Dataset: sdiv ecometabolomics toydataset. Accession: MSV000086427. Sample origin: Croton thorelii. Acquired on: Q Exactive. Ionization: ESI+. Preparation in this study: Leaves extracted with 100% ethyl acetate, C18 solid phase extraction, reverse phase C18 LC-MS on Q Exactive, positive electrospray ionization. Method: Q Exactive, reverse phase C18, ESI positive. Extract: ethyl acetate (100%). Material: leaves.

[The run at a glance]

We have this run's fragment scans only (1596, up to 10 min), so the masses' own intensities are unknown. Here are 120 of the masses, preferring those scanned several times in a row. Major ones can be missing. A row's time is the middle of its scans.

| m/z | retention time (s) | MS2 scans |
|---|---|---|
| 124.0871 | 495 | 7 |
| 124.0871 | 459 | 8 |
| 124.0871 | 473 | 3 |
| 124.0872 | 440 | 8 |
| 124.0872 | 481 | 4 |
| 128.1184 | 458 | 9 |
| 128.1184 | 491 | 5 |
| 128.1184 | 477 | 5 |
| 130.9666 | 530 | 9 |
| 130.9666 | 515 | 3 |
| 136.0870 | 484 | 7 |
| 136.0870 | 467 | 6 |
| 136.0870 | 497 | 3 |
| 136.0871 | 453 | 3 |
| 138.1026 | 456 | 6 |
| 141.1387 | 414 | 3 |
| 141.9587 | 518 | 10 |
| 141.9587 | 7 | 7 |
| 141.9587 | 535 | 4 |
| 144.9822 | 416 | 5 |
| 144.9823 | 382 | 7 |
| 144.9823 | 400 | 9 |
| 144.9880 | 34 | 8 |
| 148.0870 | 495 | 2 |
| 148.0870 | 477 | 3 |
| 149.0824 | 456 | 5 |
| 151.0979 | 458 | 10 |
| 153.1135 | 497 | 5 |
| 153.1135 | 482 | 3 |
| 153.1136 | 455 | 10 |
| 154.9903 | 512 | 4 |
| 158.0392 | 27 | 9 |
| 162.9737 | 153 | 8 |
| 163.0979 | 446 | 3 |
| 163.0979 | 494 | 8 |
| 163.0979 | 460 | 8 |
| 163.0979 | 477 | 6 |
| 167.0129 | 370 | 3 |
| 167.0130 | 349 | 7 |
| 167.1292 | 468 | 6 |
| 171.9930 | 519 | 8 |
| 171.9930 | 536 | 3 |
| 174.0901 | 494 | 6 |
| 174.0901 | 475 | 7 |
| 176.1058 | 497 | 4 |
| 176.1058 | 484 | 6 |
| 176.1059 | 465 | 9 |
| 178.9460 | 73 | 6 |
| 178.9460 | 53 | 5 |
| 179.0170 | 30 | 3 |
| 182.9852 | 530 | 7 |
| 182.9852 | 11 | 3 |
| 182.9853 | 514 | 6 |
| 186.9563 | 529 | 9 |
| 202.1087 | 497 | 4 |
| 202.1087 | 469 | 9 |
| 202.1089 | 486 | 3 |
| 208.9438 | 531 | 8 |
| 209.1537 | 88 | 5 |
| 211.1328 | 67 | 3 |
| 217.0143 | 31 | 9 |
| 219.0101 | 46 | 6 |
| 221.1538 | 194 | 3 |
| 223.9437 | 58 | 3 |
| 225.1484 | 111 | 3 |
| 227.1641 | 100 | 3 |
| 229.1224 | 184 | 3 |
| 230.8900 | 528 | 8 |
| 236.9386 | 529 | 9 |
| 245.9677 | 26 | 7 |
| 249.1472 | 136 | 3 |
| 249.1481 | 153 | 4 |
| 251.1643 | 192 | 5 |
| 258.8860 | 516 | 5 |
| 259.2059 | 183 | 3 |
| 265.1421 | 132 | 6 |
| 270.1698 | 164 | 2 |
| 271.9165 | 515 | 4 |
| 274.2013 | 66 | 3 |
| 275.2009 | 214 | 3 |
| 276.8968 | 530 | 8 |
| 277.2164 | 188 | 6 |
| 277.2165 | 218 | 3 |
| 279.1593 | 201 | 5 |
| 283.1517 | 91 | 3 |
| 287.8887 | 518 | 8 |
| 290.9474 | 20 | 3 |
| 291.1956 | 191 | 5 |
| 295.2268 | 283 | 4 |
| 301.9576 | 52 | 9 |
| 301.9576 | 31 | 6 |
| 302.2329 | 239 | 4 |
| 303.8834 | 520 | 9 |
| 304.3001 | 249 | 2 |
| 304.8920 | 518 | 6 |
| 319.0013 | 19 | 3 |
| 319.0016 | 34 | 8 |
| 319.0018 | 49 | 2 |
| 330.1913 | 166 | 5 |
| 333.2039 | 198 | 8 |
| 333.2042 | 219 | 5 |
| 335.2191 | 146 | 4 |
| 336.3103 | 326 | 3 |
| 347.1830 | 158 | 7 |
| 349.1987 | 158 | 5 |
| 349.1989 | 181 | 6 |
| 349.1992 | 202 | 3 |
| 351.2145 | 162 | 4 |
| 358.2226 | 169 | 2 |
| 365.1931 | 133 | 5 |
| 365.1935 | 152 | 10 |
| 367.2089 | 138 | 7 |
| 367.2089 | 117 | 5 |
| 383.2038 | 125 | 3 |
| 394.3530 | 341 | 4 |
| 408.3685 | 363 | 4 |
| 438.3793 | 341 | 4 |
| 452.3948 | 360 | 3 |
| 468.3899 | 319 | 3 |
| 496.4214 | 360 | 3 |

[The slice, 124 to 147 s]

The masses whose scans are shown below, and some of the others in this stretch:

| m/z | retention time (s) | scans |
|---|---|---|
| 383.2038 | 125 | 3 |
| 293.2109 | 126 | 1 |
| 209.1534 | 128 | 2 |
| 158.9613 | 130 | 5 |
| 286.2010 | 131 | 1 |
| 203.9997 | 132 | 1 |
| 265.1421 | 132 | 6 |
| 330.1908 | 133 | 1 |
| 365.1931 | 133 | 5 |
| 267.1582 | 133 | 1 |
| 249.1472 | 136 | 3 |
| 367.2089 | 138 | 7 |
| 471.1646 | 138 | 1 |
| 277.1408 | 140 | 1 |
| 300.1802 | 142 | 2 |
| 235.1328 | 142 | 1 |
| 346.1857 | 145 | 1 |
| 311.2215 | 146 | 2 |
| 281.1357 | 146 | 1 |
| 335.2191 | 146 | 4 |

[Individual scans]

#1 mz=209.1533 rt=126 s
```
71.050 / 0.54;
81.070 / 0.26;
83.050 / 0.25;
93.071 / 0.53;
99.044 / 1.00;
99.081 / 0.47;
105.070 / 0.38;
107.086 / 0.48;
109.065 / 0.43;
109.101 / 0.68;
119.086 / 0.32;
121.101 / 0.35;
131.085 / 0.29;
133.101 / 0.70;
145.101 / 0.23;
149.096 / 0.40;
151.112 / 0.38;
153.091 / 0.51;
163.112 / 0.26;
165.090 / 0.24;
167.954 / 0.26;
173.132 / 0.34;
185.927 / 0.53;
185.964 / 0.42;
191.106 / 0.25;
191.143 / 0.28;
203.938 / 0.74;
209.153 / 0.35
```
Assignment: Mass differences fit H2O to 191.143, 2 H2O to 173.132, C2H6O to 163.112, C4H8 to 153.091. Fragment formulas: 133.101 C10H13+, 109.101 C8H13+, 99.044 C5H7O2+. Ion C13H21O2+, likely [M+H]+ of C13H20O2; structure open. (p = 0.78)

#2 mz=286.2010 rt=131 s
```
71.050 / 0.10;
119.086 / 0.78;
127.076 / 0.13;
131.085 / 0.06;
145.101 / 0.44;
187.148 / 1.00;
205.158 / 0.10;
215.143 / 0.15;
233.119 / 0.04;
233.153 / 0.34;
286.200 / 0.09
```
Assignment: Fragments: 233.153 C15H21O2+, 187.148 C14H19+, 145.101 C11H13+, 119.086 C9H11+. Ion C15H28NO4+, likely [M+NH4]+ of C15H24O4; structure open. (p = 0.94)

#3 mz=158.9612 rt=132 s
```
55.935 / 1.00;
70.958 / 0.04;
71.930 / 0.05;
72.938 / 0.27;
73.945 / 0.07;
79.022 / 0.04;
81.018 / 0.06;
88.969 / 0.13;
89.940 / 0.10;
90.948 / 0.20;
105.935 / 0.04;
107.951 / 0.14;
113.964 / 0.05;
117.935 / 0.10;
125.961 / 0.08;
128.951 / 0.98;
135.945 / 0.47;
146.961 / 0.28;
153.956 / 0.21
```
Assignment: Reads as inorganic or metal-containing ion. (p = 0.80)

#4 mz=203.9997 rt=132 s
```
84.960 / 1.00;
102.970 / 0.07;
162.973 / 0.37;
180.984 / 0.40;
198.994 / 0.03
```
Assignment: Reads as inorganic or metal-containing ion. (p = 0.80)

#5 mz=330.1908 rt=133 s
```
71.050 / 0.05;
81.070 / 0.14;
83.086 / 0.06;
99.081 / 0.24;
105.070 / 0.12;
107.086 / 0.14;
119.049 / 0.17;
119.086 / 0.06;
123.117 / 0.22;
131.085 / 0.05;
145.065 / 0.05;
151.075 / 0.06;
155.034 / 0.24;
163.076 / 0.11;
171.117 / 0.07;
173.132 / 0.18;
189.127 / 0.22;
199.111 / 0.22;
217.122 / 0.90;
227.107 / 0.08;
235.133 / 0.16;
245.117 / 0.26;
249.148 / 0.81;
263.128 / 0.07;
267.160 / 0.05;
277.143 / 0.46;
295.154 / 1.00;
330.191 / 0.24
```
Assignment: Fragment formulas: 295.154 C16H23O5+, 217.122 C14H17O2+. Ion C16H28NO6+, likely [M+NH4]+ of C16H24O6; structure open. (p = 0.95)

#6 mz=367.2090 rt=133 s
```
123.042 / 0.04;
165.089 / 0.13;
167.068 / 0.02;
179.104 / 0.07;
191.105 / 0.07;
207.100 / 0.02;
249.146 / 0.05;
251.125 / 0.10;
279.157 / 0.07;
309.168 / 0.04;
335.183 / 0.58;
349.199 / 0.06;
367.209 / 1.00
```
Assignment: Mass differences fit H2O to 349.199, CH4O to 335.183. Peaks explained: 251.125 C12H20NaO4+, 191.105 C10H16NaO2+, 165.089 C8H14NaO2+. Ion C18H32NaO6+, likely [M+Na]+ of C18H32O6; structure open.

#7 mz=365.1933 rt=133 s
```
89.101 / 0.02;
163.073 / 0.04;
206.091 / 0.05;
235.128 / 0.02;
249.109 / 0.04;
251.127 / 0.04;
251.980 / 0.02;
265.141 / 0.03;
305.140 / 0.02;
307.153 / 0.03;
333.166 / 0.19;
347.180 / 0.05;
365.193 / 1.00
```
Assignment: Ion formula probably C18H30NaO6+. A better scan would help confirm this.

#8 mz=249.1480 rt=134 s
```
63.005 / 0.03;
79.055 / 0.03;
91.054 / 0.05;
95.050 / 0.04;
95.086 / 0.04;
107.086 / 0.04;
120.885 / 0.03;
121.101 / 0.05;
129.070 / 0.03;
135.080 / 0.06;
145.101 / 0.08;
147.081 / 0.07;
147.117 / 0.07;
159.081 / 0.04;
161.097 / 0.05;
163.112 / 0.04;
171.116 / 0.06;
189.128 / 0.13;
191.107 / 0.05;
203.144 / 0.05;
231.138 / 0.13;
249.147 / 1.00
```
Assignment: Mass differences fit H2O to 231.138, CH2O2 to 203.144, C2H4O2 to 189.128. Small ions: 147.117 C11H15+, 121.101 C9H13+, 95.086 C7H11+, 95.050 C6H7O+, 91.054 C7H7+. Commonly read as 91.054 (benzyl or tropylium), though other structures fit. No confident formula. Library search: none.

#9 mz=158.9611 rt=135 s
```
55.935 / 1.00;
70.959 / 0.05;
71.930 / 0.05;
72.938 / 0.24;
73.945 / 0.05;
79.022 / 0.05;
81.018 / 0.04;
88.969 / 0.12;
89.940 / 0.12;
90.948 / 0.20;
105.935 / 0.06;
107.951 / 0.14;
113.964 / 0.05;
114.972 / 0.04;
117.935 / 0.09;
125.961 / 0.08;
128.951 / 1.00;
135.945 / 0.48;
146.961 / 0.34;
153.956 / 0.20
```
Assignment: Reads as inorganic or metal-containing ion. (p = 0.80)

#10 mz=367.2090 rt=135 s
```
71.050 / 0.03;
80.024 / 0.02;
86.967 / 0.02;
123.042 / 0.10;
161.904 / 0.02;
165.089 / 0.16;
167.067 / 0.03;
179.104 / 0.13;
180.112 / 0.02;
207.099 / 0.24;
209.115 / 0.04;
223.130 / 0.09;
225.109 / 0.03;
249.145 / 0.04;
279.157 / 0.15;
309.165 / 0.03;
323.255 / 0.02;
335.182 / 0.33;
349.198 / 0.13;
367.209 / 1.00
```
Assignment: Mass differences fit H2O to 349.198. Fragments: 279.157 C14H24NaO4+, 207.099 C10H16NaO3+, 165.089 C8H14NaO2+. Ion C18H32NaO6+, likely [M+Na]+ of C18H32O6; structure open. (p = 0.93)

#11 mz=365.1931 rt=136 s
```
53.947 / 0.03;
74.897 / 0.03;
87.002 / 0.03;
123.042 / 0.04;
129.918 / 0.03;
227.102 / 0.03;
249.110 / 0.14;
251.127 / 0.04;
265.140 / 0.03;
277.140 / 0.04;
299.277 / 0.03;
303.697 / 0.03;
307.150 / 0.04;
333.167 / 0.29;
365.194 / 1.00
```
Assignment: Mass differences fit CH4O to 333.167. Ion C18H30NaO6+, likely [M+Na]+ of C18H30O6; structure open. A better scan would help confirm this. (p = 0.83)

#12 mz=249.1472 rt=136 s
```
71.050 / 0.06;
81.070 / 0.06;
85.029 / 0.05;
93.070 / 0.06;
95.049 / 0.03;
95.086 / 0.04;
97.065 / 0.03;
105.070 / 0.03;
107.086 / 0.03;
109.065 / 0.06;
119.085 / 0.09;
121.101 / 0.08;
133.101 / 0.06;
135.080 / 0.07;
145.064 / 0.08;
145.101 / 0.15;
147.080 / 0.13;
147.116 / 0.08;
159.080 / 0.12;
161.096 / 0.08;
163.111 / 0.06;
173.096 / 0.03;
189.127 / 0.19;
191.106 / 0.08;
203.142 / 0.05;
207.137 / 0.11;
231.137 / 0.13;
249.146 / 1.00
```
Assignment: Mass differences fit H2O to 231.137, C2H2O to 207.137, CH2O2 to 203.142, C2H4O2 to 189.127. Small ions: 133.101 C10H13+, 121.101 C9H13+, 119.085 C9H11+, 93.070 C7H9+, 71.050 C4H7O+. No confident formula. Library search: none.

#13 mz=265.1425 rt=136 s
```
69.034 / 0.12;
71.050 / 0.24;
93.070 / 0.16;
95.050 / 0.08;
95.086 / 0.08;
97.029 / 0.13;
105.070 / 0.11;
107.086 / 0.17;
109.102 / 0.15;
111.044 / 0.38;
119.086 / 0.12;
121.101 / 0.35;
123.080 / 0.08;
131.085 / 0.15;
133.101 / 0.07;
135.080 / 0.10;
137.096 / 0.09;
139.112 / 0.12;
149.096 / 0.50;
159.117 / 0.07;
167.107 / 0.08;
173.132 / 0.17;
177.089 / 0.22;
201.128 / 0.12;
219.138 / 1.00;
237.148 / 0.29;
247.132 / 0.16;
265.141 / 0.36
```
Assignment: Mass differences fit H2O to 247.132, CO to 237.148, CH2O2 to 219.138, C6H10O4 to 119.086. Ion C15H21O4+, likely [M+H]+ of C15H20O4; structure open. A better scan would help confirm this. (p = 0.72)

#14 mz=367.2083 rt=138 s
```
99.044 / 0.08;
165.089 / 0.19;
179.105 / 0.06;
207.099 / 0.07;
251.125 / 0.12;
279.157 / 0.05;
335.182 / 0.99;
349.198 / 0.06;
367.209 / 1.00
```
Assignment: Mass differences fit CH4O to 335.182. Ion formula probably C18H32NaO6+. Another ion of the same compound would help confirm this.

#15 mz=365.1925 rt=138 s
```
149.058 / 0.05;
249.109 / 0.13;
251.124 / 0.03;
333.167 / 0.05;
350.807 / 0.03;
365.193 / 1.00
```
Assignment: Mass differences fit CH4O to 333.167. Ion formula probably C18H30NaO6+. A better scan would help confirm this.

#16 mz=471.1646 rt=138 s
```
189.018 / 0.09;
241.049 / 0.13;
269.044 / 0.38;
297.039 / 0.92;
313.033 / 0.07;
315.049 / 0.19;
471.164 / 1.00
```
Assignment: Formula candidates: C17H31N2O11S+ 0.10. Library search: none.

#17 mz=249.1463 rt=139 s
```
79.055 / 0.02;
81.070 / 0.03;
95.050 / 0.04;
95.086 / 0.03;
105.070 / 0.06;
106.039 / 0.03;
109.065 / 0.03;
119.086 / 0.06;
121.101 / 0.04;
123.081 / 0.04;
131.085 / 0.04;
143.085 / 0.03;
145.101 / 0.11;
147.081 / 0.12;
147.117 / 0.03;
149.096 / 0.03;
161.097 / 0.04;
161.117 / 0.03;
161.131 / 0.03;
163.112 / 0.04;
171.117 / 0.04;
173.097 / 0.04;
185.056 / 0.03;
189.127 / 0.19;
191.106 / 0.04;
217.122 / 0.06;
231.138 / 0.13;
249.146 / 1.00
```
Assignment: Small ions: 123.081 C8H11O+, 121.101 C9H13+, 95.086 C7H11+, 95.050 C6H7O+, 81.070 C6H9+. No confident formula. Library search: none.

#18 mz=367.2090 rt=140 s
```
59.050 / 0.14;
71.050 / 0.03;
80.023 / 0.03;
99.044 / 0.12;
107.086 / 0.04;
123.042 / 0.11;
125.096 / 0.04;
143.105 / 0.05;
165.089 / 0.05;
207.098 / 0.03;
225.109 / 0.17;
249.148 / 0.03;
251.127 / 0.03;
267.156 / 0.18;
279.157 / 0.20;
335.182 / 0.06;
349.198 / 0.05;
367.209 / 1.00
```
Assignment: Peaks explained: 279.157 C14H24NaO4+, 99.044 C5H7O2+, 59.050 C3H7O+. Ion C18H32NaO6+, likely [M+Na]+ of C18H32O6; structure open. (p = 0.91)

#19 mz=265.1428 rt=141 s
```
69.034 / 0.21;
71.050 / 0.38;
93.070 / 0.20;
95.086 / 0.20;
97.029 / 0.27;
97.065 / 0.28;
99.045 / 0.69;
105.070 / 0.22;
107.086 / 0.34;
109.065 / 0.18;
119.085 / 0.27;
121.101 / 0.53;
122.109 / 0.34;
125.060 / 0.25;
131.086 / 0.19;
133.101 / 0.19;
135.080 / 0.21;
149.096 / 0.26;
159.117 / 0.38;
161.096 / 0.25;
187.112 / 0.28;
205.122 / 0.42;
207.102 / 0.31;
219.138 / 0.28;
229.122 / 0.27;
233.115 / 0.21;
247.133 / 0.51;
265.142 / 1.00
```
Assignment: Mass differences fit H2O to 247.133, 2 H2O to 229.122, CH2O2 to 219.138, C2H4O2 to 205.122. Small ions: 121.101 C9H13+, 107.086 C8H11+, 99.045 C5H7O2+, 97.065 C6H9O+, 71.050 C4H7O+. No confident formula. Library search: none.

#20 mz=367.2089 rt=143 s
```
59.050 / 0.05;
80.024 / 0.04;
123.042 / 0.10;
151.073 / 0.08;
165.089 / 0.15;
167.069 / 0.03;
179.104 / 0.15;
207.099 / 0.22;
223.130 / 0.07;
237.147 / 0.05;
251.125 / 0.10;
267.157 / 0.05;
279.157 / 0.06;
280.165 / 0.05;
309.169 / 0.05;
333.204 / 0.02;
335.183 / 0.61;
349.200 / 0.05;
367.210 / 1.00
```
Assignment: Ion C18H32NaO6+, likely [M+Na]+ of C18H32O6; structure open. (p = 0.94)

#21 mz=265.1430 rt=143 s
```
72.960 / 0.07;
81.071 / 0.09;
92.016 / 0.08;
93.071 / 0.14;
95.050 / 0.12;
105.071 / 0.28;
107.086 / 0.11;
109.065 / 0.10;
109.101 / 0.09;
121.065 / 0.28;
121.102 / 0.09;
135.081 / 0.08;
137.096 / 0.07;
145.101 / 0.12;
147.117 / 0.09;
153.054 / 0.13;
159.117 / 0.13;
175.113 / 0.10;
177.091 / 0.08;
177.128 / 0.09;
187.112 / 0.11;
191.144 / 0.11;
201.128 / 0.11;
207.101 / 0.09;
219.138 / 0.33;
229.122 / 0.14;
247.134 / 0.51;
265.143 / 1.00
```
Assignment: Assigned ions: 247.134 C15H19O3+, 219.138 C14H19O2+. The ion is C15H21O4+. (p = 0.99)

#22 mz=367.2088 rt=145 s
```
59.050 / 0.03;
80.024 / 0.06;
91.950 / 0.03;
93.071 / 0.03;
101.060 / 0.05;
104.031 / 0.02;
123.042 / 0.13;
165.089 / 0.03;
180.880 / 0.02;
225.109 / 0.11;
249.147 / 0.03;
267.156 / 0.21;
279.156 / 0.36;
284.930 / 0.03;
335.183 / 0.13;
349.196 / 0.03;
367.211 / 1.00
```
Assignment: Mass differences fit CH4O to 335.183. Assigned product ions: 335.183 C17H28NaO5+, 123.042 C5H8NaO2+. Ion C18H32NaO6+, likely [M+Na]+ of C18H32O6; structure open.

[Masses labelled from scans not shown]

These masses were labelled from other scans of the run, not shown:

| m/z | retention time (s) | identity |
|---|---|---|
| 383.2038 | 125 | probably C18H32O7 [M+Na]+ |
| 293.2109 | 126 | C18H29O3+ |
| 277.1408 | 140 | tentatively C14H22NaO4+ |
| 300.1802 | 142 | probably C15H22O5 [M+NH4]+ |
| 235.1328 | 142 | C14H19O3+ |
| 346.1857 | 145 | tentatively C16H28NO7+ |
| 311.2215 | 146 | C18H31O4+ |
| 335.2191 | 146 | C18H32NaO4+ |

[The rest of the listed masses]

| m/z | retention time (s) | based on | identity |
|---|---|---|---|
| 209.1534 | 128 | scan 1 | probably C13H20O2 [M+H]+ |
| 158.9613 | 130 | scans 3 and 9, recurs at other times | probably an inorganic or metal-containing ion (perhaps background, or a peak's tail) |
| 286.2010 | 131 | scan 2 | probably C15H24O4 [M+NH4]+ |
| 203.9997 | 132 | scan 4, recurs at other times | probably an inorganic or metal-containing ion (perhaps background, or a peak's tail) |
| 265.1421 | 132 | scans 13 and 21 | probably C15H20O4 [M+H]+ |
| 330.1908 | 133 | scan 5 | probably C16H24O6 [M+NH4]+ |
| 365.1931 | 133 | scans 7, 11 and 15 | probably C18H30O6 [M+Na]+ |
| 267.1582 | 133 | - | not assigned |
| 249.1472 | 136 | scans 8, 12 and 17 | not assigned |
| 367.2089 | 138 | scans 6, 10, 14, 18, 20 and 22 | probably C18H32O6 [M+Na]+ |
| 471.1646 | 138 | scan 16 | not assigned |
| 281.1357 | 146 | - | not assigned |